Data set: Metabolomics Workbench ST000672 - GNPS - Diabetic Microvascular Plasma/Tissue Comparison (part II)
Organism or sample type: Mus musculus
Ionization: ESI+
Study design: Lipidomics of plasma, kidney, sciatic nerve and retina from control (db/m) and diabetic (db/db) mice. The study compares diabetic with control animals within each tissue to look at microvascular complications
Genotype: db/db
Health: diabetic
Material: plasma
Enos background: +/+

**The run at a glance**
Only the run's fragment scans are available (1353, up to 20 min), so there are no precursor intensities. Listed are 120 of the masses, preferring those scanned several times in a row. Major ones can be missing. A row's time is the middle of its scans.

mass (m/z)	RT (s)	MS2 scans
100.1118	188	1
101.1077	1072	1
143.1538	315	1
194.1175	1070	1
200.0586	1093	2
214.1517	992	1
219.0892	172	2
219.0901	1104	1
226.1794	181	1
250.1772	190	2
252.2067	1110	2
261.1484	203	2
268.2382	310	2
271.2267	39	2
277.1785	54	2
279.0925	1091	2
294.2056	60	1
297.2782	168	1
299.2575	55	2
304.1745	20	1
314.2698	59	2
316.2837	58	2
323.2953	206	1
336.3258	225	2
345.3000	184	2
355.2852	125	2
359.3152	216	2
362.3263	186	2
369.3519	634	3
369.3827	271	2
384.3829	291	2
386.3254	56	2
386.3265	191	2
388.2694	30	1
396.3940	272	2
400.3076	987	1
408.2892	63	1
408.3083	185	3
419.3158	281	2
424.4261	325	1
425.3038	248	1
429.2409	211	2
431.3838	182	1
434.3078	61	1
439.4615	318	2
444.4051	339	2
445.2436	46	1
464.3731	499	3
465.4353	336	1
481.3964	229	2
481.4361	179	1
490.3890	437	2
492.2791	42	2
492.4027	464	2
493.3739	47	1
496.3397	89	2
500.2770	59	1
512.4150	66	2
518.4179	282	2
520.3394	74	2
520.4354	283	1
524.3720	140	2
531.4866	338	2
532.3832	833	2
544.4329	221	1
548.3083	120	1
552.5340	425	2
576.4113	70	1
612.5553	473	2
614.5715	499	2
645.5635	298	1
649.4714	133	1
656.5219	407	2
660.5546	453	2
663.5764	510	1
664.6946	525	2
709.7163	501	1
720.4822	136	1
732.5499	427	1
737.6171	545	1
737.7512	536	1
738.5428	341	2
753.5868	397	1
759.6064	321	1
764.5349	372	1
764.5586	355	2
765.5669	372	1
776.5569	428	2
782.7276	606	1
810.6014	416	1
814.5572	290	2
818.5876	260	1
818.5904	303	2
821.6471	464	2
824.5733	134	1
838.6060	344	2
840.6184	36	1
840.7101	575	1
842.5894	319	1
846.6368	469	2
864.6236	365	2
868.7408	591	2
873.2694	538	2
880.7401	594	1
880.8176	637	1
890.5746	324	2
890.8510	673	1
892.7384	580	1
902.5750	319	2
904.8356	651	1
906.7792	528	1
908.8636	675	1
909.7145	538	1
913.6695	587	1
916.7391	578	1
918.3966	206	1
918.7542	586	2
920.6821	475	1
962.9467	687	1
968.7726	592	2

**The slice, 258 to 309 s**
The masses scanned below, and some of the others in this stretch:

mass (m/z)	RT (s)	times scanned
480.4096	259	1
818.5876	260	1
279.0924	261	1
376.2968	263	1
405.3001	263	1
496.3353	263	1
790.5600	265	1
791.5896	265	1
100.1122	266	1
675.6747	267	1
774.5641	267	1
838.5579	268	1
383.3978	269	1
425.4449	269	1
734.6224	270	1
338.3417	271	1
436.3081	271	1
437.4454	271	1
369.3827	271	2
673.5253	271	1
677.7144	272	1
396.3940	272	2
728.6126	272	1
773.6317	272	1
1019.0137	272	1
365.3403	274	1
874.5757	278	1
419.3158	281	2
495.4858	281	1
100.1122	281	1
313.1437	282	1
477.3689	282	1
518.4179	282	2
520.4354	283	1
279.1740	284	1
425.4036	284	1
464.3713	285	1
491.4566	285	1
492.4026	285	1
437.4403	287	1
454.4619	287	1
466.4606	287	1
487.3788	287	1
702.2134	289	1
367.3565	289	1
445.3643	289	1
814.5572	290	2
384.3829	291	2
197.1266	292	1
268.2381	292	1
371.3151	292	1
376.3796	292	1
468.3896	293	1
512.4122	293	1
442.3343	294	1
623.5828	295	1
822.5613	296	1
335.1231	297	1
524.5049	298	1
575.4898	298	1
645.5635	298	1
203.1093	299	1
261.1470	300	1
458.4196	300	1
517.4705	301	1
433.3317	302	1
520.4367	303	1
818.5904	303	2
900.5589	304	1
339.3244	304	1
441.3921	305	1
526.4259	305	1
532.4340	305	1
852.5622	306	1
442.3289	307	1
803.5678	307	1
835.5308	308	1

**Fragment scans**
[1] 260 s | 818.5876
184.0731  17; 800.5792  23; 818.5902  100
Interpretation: Tentative composition C44H85NO10P+.
Fragment ions: 818.5902 = C44H85NO10P+ (precursor); 800.5792 = C44H83NO9P+; 184.0731 = C5H15NO4P+

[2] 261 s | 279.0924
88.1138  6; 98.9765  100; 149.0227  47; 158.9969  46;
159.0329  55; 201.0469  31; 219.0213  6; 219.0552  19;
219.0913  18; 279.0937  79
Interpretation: Likely metal adduct ion.

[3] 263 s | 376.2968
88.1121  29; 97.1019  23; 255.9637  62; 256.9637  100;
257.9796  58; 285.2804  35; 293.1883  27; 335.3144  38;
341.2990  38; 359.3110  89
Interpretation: Small ions: 97.1019 C7H13+, 88.1121 C5H14N+. No confident formula. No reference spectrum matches.

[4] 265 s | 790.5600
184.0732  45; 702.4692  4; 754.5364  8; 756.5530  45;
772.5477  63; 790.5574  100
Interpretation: Tentative composition C42H81NO10P+.
Fragment ions: 790.5574 = C42H81NO10P+ (precursor); 772.5477 = C42H79NO9P+; 754.5364 = C42H77NO8P+; 702.4692 = C37H69NO9P+; 184.0732 = C5H15NO4P+

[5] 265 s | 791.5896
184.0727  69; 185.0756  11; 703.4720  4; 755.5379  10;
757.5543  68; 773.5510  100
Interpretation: Tentative composition C42H84N2O9P+. This ion alone may not settle the call.
Fragment ions: 757.5543 = C41H78N2O8P+; 184.0727 = C5H15NO4P+

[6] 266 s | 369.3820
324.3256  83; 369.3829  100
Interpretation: Tentative composition C23H49N2O+. A better scan would help confirm this.
Fragment ions: 369.3829 = C23H49N2O+ (precursor); 324.3256 = C21H42NO+
Possible structures for C23H48N2O [M+H]+ (probability): Stearamidopropyl dimethylamine, CCCCCCCCCCCCCCCCCC(=O)NCCCN(C)C: 16%; N-[3-(dimethylamino)propyl]-16-methylheptadecanamide, CC(C)CCCCCCCCCCCCCCC(=O)NCCCN(C)C: 9%; other: 75%

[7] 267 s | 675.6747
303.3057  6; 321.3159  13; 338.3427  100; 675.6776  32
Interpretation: The ion is C44H87N2O2+.
Fragment ions: 675.6776 = C44H87N2O2+ (precursor); 338.3427 = C22H44NO+; 321.3159 = C22H41O+; 303.3057 = C22H39+

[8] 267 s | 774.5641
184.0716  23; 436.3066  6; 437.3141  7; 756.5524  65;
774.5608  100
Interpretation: Tentatively the lipid PC 34:2;O (C42H80NO9P, [M+H]+). A better scan would help confirm this.
Fragment ions: 774.5608 = C42H81NO9P+ (precursor); 756.5524 = C42H79NO8P+; 436.3066 = C25H42NO5+

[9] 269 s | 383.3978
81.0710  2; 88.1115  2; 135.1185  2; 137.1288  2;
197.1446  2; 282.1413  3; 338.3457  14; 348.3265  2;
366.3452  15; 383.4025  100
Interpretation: Tentative composition C24H51N2O+. A better scan would help confirm this.

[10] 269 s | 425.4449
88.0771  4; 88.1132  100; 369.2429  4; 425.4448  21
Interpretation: Small ions: 88.1132 C5H14N+. Formula candidates: C27H57N2O+, score 0.15. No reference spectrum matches.

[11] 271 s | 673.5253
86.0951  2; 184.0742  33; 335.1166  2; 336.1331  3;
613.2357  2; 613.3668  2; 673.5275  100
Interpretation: Lipid: SM 32:2;O2 (C37H73N2O6P, [M+H]+).
Fragment ions: 673.5275 = C37H74N2O6P+ (precursor); 184.0742 = C5H15NO4P+

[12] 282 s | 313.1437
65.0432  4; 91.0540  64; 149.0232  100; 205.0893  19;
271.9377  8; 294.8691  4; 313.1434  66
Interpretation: Likely Benzyl butyl phthalate, CCCCOC(=O)c1ccccc1C(=O)OCc1ccccc1 or a close isomer (C19H20O4, [M+H]+). Class: Benzene and substituted derivatives.
Fragment ions: 313.1434 = C19H21O4+ (precursor); 149.0232 = C8H5O3+; 91.0540 = C7H7+
Possible structures for C19H20O4 [M+H]+ (probability): Benzyl butyl phthalate, CCCCOC(=O)c1ccccc1C(=O)OCc1ccccc1: 45%; other: 55%

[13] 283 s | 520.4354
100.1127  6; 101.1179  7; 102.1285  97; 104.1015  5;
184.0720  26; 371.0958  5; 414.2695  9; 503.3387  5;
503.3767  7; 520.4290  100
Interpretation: Small ions: 102.1285 C6H16N+, 100.1127 C6H14N+. No confident formula. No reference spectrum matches.

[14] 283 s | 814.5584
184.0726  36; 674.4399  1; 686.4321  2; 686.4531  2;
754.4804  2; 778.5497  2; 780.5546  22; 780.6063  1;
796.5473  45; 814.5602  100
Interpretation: Tentative composition C44H81NO10P+. Class: Glycerophospholipids.
Fragment ions: 814.5602 = C44H81NO10P+ (precursor); 796.5473 = C44H79NO9P+; 184.0726 = C5H15NO4P+

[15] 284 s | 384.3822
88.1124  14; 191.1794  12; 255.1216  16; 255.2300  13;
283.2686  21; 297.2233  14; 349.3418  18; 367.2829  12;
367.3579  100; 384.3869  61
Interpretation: Tentative composition C24H50NO2+.

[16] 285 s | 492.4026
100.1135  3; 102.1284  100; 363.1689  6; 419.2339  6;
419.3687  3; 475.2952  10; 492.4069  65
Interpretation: Small ions: 102.1284 C6H16N+. Formula candidates: C30H54NO4+, score 0.14. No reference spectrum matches.

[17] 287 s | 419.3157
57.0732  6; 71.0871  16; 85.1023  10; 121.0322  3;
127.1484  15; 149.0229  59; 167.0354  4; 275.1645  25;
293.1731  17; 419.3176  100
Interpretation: Likely Diisononyl phthalate, CC(C)CCCCCCOC(=O)c1ccccc1C(=O)OCCCCCCC(C)C or a close isomer (C26H42O4, [M+H]+). Class: Benzene and substituted derivatives.
Fragment ions: 419.3176 = C26H43O4+ (precursor); 275.1645 = C17H23O3+; 149.0229 = C8H5O3+; 127.1484 = C9H19+; 85.1023 = C6H13+

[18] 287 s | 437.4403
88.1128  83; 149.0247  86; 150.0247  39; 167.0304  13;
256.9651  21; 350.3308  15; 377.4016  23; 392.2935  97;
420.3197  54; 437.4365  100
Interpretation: Small ions: 88.1128 C5H14N+. No confident formula. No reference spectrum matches.

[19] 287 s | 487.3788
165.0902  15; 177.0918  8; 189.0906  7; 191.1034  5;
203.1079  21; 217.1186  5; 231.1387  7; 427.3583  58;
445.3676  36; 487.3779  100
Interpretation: The ion is C31H51O4+. Class: Prenol lipids.
Fragment ions: 487.3779 = C31H51O4+ (precursor); 445.3676 = C29H49O3+; 427.3583 = C29H47O2+; 231.1387 = C15H19O2+; 203.1079 = C13H15O2+; 189.0906 = C12H13O2+; 177.0918 = C11H13O2+; 165.0902 = C10H13O2+

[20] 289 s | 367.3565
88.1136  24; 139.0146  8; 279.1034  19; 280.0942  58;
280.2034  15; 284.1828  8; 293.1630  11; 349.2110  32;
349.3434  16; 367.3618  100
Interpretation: No confident formula. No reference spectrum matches.

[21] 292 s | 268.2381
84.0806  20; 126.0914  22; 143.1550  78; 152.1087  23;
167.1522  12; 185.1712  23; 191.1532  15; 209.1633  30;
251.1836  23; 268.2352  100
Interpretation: Small ions: 143.1550 C8H19N2+, 84.0806 C5H10N+. Possible markers: 84.0806 (lysine or pipecolate immonium). No confident formula. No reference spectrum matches.

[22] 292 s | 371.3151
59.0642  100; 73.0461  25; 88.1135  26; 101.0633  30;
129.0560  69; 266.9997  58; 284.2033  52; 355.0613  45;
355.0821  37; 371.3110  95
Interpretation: No confident formula. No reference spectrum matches.

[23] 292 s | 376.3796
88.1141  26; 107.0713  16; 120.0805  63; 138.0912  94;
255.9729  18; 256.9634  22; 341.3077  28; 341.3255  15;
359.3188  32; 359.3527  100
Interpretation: The ion is C22H50NO3+. A better scan would help confirm this.

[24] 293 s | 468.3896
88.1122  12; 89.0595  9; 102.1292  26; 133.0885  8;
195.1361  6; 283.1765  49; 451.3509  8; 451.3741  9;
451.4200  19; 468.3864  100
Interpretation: Small ions: 89.0595 C4H9O2+, 88.1122 C5H14N+. Possible markers: 89.0595 (polyethylene glycol unit). No confident formula. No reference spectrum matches.

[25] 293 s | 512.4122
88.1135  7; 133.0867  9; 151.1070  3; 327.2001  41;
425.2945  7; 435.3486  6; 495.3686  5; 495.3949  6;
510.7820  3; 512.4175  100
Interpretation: Tentative composition C26H58NO8+. A better scan would help confirm this.
Fragment ions: 512.4175 = C26H58NO8+ (precursor); 327.2001 = C14H31O8+; 133.0867 = C6H13O3+
Possible structures for C26H54O8 [M+NH4]+ (probability): Dodecylheptaglycol, CCCCCCCCCCCCOCCOCCOCCOCCOCCOCCOCCO: 9%; CCCCCCCCCCC(C)OCCOCCOCCOCCOCCOCCOCCO (in silico): 4%; CCCCCCCC(CCCC)OCCOCCOCCOCCOCCOCCOCCO: 3%; other: 84%

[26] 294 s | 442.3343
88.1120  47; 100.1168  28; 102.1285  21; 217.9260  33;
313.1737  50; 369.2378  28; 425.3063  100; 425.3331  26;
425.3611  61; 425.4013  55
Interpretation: Small ions: 102.1285 C6H16N+, 88.1120 C5H14N+. No confident formula. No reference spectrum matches.

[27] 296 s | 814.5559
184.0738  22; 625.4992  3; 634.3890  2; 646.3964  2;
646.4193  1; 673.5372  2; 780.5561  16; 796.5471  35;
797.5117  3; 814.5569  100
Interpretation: Tentative composition C44H81NO10P+. Class: Glycerophospholipids.
Fragment ions: 814.5569 = C44H81NO10P+ (precursor); 796.5471 = C44H79NO9P+; 625.4992 = C37H70O5P+; 184.0738 = C5H15NO4P+

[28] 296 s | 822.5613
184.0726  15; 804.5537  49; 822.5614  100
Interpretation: Likely the lipid PC 38:6;O (C46H80NO9P, [M+H]+).
Fragment ions: 822.5614 = C46H81NO9P+ (precursor); 804.5537 = C46H79NO8P+; 184.0726 = C5H15NO4P+

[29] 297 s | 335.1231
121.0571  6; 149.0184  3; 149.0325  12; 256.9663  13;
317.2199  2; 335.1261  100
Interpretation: Tentative composition C19H20NaO4+. This ion alone may not settle the call.

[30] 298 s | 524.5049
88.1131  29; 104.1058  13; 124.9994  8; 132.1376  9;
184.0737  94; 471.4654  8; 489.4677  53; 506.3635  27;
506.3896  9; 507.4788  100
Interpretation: Losses from the precursor: NH3 to 507.4788, H2O + NH3 to 489.4677. Small ions: 132.1376 C7H18NO+, 88.1131 C5H14N+. No confident formula. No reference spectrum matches.

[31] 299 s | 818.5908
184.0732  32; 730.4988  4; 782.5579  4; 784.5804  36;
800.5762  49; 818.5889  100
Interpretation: Tentatively the lipid PC 36:2;O2 (C44H84NO10P, [M+H]+).
Fragment ions: 818.5889 = C44H85NO10P+ (precursor); 800.5762 = C44H83NO9P+; 730.4988 = C39H73NO9P+; 184.0732 = C5H15NO4P+

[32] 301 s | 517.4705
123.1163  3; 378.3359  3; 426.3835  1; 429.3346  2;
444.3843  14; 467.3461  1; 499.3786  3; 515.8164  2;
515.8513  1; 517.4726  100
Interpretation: Formula candidates: C33H61N2O2+, score 0.15. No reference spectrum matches.

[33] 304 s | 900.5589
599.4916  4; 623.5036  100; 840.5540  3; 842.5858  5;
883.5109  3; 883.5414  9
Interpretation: [M+NH4]+ of PI 38:6, C47H79O13P (rule-based lipid annotation).
Fragment ions: 599.4916 = C35H67O7+

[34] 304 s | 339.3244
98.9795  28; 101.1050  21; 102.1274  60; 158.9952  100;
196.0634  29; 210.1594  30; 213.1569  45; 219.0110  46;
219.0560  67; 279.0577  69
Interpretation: Small ions: 102.1274 C6H16N+. No confident formula. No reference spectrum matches.

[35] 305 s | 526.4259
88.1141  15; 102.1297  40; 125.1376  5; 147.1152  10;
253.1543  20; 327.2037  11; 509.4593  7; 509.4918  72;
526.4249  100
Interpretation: Tentative composition C34H56NO3+.

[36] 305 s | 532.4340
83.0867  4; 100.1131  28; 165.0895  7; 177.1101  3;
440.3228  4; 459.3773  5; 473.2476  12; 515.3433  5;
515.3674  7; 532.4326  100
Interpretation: Small ions: 100.1131 C6H14N+, 83.0867 C6H11+. No confident formula. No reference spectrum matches.

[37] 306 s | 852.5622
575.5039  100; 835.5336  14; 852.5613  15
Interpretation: Likely formula C43H79O13P ([M+NH4]+, ion C43H83NO13P+). Class: Glycerophospholipids.
Fragment ions: 852.5613 = C43H83NO13P+ (precursor); 835.5336 = C43H80O13P+; 575.5039 = C37H67O4+

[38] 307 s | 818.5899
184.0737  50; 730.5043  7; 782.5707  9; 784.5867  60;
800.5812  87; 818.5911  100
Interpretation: Tentatively the lipid PC 36:2;O2 (C44H84NO10P, [M+H]+).
Fragment ions: 818.5911 = C44H85NO10P+ (precursor); 800.5812 = C44H83NO9P+; 782.5707 = C44H81NO8P+; 730.5043 = C39H73NO9P+; 184.0737 = C5H15NO4P+

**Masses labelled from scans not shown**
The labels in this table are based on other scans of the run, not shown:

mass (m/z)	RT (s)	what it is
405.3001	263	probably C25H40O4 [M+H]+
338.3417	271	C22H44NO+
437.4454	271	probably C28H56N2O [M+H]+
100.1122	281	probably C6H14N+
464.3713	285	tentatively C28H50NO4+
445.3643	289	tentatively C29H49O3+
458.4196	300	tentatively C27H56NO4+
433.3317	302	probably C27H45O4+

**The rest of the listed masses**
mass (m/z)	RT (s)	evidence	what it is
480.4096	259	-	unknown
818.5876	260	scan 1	tentatively C44H85NO10P+
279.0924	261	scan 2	probably a metal adduct ion
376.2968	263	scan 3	unknown
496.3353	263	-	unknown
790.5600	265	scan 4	tentatively C42H81NO10P+
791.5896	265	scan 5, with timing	probably [M+NH4]+ of the molecule that gives 774.5641 (tentatively PC 34:2;O)
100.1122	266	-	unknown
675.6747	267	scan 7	C44H87N2O2+
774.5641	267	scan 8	tentatively PC 34:2;O, C42H80NO9P [M+H]+
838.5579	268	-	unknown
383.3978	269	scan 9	tentatively C24H51N2O+
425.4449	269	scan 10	unknown
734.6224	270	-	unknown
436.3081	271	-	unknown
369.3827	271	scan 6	tentatively C23H49N2O+
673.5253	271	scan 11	SM 32:2;O2, C37H73N2O6P [M+H]+
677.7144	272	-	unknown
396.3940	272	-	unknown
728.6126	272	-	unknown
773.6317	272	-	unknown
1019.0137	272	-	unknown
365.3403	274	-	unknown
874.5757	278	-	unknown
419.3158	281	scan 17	likely Diisononyl phthalate or an isomer, C26H42O4 [M+H]+, usually a lab contaminant
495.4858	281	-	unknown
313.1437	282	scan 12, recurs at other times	likely Benzyl butyl phthalate or an isomer, C19H20O4 [M+H]+, usually a lab contaminant (perhaps background, or a peak's tail)
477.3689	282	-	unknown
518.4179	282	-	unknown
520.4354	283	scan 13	unknown
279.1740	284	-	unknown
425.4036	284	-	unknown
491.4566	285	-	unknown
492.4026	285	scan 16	unknown
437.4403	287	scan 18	unknown
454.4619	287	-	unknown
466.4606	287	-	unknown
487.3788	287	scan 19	C31H51O4+
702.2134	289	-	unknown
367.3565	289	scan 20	unknown
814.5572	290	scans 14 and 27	tentatively C44H81NO10P+
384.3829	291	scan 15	tentatively C24H50NO2+
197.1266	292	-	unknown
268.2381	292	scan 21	unknown
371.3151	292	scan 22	unknown
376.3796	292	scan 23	probably C22H50NO3+
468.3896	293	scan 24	unknown
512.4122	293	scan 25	tentatively C26H58NO8+
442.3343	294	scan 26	unknown
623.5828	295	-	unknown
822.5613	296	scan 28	likely PC 38:6;O, C46H80NO9P [M+H]+
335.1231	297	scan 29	tentatively C19H20NaO4+
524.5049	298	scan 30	unknown
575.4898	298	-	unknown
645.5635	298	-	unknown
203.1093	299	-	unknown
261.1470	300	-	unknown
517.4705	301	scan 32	unknown
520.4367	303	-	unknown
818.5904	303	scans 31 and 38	tentatively PC 36:2;O2, C44H84NO10P [M+H]+
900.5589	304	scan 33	PI 38:6, C47H79O13P [M+NH4]+
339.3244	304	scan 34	unknown
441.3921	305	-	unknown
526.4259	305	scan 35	tentatively C34H56NO3+
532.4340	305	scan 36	unknown
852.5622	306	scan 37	probably C43H79O13P [M+NH4]+
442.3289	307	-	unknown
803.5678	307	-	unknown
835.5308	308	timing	probably [M+H]+ of the molecule that gives 852.5622 (C43H79O13P)

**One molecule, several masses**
- At 267 s, 2 masses probably come from one molecule, tentatively PC 34:2;O (C42H80NO9P): 774.5641 [M+H]+ and 791.5896 [M+NH4]+.
- At 306 s, 2 masses probably come from one molecule, C43H79O13P: 852.5622 [M+NH4]+ and 835.5308 [M+H]+.